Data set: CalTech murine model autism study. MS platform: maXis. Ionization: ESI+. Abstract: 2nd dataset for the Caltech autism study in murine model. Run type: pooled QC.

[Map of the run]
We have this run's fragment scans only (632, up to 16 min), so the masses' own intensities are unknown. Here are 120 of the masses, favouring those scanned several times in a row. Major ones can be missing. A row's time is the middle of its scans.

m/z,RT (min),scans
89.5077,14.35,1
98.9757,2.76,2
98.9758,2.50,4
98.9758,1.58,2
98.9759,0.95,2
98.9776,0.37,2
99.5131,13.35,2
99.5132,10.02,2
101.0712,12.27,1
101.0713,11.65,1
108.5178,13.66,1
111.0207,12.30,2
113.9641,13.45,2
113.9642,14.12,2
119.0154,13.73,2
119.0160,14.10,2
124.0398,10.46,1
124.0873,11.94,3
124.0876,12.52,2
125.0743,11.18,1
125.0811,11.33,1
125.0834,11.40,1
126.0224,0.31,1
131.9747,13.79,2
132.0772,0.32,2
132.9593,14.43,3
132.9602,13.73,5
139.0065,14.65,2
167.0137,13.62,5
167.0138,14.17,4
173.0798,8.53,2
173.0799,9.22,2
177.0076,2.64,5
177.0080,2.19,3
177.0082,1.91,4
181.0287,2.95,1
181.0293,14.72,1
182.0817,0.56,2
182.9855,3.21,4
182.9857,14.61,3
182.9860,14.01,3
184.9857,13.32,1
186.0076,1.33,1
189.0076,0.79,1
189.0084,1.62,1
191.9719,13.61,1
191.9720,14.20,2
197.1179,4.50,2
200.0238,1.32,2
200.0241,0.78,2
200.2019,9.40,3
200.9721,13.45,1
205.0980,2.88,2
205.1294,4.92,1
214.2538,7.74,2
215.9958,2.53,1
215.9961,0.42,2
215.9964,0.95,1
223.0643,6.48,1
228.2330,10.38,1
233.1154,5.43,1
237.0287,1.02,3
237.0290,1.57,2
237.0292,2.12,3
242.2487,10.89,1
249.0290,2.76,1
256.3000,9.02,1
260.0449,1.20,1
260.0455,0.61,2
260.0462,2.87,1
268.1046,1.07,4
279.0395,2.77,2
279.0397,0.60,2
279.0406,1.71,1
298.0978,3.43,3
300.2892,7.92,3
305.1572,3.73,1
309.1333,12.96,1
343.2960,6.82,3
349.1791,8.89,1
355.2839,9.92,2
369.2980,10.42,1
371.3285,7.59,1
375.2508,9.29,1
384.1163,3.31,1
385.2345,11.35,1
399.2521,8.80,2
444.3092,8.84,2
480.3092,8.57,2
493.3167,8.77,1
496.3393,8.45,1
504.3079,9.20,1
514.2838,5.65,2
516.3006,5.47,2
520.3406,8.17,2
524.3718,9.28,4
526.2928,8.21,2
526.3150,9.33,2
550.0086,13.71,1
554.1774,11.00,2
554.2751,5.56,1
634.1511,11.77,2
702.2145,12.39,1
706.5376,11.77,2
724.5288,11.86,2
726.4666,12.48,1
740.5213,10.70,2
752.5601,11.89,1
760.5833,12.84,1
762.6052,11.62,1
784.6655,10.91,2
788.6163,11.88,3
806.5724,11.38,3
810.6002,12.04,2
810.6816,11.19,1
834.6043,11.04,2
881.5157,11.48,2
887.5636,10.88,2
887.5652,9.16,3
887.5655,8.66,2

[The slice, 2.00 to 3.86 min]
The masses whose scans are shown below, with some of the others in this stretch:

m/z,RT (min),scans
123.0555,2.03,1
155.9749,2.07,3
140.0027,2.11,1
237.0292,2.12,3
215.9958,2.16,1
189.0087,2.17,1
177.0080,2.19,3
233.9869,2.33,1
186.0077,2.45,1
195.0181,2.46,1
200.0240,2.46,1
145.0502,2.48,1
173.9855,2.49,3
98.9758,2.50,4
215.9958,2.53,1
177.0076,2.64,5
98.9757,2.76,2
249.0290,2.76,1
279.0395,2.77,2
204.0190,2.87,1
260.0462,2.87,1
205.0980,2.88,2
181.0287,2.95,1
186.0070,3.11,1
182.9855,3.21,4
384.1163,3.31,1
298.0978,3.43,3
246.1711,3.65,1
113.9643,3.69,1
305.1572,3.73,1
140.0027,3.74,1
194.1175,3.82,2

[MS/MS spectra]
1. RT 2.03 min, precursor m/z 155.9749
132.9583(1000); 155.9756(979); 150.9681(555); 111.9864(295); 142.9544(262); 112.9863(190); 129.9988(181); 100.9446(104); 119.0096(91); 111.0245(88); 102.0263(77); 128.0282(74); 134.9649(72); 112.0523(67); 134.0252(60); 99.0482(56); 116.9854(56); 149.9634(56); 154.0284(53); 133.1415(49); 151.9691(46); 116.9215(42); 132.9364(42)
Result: Reads as inorganic or metal-containing ion. Estimated probability 0.80.

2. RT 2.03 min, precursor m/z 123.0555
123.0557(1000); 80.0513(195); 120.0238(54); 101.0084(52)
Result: Ion formula probably C6H7N2O+.

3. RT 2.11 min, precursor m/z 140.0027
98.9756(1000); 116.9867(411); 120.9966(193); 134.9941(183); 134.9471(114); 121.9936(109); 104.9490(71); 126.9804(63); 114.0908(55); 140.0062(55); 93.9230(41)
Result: Reads as inorganic or metal-containing ion. Estimated probability 0.80.

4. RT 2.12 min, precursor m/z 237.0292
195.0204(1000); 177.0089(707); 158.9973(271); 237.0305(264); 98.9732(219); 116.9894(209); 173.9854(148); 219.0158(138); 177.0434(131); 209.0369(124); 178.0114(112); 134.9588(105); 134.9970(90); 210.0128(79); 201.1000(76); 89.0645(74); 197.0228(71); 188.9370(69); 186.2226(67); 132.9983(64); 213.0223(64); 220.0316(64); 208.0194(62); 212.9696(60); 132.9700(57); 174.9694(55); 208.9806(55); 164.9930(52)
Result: Reads as metal adduct ion. This scan alone may not settle the call. Estimated probability 0.76.

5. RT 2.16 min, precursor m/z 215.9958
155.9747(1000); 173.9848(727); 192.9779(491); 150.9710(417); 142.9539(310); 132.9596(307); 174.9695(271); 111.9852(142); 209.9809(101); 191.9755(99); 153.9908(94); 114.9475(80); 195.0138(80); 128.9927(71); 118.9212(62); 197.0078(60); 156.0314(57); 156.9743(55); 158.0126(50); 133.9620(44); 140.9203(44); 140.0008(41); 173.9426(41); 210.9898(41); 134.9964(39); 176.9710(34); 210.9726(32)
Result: Reads as inorganic or metal-containing ion. Estimated probability 0.80.

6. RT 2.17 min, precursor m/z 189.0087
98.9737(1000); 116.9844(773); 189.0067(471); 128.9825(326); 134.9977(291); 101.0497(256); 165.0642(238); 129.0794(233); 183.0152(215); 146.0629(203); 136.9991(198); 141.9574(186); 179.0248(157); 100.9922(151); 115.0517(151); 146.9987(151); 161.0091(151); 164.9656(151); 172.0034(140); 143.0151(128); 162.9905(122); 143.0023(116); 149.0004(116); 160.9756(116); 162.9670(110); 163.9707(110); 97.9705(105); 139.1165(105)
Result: Losses from the precursor: C2H2O to 146.9987, CH2O2 to 143.0023.

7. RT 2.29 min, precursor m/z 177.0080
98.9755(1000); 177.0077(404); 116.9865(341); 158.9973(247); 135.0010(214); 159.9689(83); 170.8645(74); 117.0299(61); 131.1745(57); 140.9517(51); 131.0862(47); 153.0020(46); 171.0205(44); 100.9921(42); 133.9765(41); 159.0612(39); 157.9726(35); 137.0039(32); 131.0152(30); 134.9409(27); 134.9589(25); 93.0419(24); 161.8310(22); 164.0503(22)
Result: Reads as inorganic or metal-containing ion. Estimated probability 0.80.

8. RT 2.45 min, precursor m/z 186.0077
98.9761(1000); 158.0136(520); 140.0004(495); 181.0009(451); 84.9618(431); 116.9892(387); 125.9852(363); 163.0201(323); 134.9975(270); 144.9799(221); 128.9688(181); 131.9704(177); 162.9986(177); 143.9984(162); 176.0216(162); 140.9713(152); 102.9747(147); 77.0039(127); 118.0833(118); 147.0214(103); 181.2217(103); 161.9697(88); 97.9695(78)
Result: Probably not a sample metabolite as such: calcium adduct ion, CaC6H7N2ONa+. Estimated probability 0.91.

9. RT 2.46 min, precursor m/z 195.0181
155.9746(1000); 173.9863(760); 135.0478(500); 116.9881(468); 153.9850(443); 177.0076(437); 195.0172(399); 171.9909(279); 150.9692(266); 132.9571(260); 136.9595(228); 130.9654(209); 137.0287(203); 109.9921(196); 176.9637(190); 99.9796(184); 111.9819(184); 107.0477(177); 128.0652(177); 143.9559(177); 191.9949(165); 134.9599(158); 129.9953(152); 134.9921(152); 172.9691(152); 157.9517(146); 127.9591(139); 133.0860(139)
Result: Reads as inorganic or metal-containing ion. This scan alone may not settle the call. Estimated probability 0.75.

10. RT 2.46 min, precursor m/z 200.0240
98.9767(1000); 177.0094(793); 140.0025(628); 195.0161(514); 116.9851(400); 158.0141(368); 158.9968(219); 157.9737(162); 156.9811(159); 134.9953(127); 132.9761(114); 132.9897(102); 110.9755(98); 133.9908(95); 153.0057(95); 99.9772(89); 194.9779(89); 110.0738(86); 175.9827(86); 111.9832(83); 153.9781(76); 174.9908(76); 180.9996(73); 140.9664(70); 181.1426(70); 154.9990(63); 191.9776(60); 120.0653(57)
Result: Probably not a sample metabolite as such: calcium adduct ion, CaC6H10NO4+. Estimated probability 0.97.

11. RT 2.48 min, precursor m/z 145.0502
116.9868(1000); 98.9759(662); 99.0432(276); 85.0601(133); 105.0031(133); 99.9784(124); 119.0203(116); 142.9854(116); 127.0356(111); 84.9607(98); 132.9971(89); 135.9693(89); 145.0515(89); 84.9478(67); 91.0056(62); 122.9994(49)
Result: Reads as inorganic or metal-containing ion. This scan alone may not settle the call. Estimated probability 0.66.

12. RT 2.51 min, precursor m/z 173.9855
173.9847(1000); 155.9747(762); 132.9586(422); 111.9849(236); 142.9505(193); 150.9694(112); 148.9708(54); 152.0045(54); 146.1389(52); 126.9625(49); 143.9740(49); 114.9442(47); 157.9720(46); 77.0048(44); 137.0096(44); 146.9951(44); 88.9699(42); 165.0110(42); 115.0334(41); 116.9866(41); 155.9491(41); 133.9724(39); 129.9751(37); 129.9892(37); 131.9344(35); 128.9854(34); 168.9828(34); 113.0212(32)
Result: Reads as inorganic or metal-containing ion. Estimated probability 0.80.

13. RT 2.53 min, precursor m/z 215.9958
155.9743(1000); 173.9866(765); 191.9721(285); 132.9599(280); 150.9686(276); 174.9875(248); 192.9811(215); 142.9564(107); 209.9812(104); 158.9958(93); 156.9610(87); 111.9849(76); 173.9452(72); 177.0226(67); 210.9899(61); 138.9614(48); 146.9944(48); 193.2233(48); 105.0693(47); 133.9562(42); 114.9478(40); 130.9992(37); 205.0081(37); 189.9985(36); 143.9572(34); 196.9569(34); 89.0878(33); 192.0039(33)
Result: Reads as inorganic or metal-containing ion. Estimated probability 0.80.

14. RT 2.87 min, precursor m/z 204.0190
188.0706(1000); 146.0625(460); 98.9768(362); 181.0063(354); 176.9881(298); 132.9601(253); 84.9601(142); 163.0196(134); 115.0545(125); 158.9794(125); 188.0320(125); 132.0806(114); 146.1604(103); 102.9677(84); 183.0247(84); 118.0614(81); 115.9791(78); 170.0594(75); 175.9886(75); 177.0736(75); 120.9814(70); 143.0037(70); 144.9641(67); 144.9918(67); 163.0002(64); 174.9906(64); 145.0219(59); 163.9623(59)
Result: Unknown.

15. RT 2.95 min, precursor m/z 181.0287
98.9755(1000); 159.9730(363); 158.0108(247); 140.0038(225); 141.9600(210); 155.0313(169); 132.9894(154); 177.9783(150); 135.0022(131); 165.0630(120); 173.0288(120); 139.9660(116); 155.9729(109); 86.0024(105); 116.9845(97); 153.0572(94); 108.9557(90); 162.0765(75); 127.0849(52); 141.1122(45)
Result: Reads as inorganic or metal-containing ion. Estimated probability 0.80.

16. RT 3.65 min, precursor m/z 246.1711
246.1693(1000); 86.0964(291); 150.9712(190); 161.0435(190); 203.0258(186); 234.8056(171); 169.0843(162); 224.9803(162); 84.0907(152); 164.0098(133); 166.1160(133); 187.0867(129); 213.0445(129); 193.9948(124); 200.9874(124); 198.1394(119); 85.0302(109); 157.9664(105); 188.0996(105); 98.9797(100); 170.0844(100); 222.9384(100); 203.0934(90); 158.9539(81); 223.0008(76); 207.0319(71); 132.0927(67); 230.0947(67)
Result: Ion formula C12H24NO4+; adduct and structure open. This scan alone may not settle the call. Much of the strong signal is not assigned to this ion.

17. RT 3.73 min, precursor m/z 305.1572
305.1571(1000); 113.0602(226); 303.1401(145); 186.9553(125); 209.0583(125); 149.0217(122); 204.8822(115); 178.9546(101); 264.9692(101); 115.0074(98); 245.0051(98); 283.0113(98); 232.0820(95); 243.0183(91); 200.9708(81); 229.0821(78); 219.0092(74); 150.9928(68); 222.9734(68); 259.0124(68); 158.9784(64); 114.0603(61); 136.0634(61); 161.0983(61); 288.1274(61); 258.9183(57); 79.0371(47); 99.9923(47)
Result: Ion formula probably C14H25O7+. This spectrum alone may not be enough to confirm it.

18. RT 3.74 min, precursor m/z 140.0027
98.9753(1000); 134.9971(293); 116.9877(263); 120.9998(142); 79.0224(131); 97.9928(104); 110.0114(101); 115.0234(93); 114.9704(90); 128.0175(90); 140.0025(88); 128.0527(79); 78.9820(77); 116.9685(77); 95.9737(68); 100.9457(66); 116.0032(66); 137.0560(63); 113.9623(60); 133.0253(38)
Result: Reads as inorganic or metal-containing ion. Estimated probability 0.80.

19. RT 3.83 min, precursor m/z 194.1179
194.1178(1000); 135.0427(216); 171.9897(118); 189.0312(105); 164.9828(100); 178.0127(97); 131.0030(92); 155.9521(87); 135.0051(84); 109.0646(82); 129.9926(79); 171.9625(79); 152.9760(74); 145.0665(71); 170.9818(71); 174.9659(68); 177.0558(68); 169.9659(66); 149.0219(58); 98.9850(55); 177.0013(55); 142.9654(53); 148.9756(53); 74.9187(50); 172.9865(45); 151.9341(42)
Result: Ion formula probably C11H16NO2+.

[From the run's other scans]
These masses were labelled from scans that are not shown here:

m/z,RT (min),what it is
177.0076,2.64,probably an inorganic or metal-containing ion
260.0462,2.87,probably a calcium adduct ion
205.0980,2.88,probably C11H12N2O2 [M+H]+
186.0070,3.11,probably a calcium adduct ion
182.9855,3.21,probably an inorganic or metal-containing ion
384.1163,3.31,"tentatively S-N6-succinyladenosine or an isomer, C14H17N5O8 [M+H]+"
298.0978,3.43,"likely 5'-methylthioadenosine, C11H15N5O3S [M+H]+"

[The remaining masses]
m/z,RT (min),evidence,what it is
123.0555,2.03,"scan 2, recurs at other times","tentatively C6H7N2O+ (perhaps background, or a peak's tail)"
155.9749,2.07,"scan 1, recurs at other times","probably an inorganic or metal-containing ion (perhaps background, or a peak's tail)"
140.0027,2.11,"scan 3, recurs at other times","probably an inorganic or metal-containing ion (perhaps background, or a peak's tail)"
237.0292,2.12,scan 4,probably a metal adduct ion
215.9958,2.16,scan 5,probably an inorganic or metal-containing ion
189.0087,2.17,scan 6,no label
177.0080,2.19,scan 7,probably an inorganic or metal-containing ion
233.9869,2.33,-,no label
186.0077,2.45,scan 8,probably a calcium adduct ion
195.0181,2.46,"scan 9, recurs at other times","probably an inorganic or metal-containing ion (perhaps background, or a peak's tail)"
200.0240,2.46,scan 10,probably a calcium adduct ion
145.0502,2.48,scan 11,probably an inorganic or metal-containing ion
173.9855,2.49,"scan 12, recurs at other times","probably an inorganic or metal-containing ion (perhaps background, or a peak's tail)"
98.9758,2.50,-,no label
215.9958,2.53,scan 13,probably an inorganic or metal-containing ion
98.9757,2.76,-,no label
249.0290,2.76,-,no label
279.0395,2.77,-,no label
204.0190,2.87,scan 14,no label
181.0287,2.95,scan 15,probably an inorganic or metal-containing ion
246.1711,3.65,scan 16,probably C12H24NO4+ (the spectrum may be mixed)
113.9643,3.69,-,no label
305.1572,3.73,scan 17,tentatively C14H25O7+
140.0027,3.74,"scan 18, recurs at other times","probably an inorganic or metal-containing ion (perhaps background, or a peak's tail)"
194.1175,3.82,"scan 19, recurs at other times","tentatively C11H16NO2+ (perhaps background, or a peak's tail)"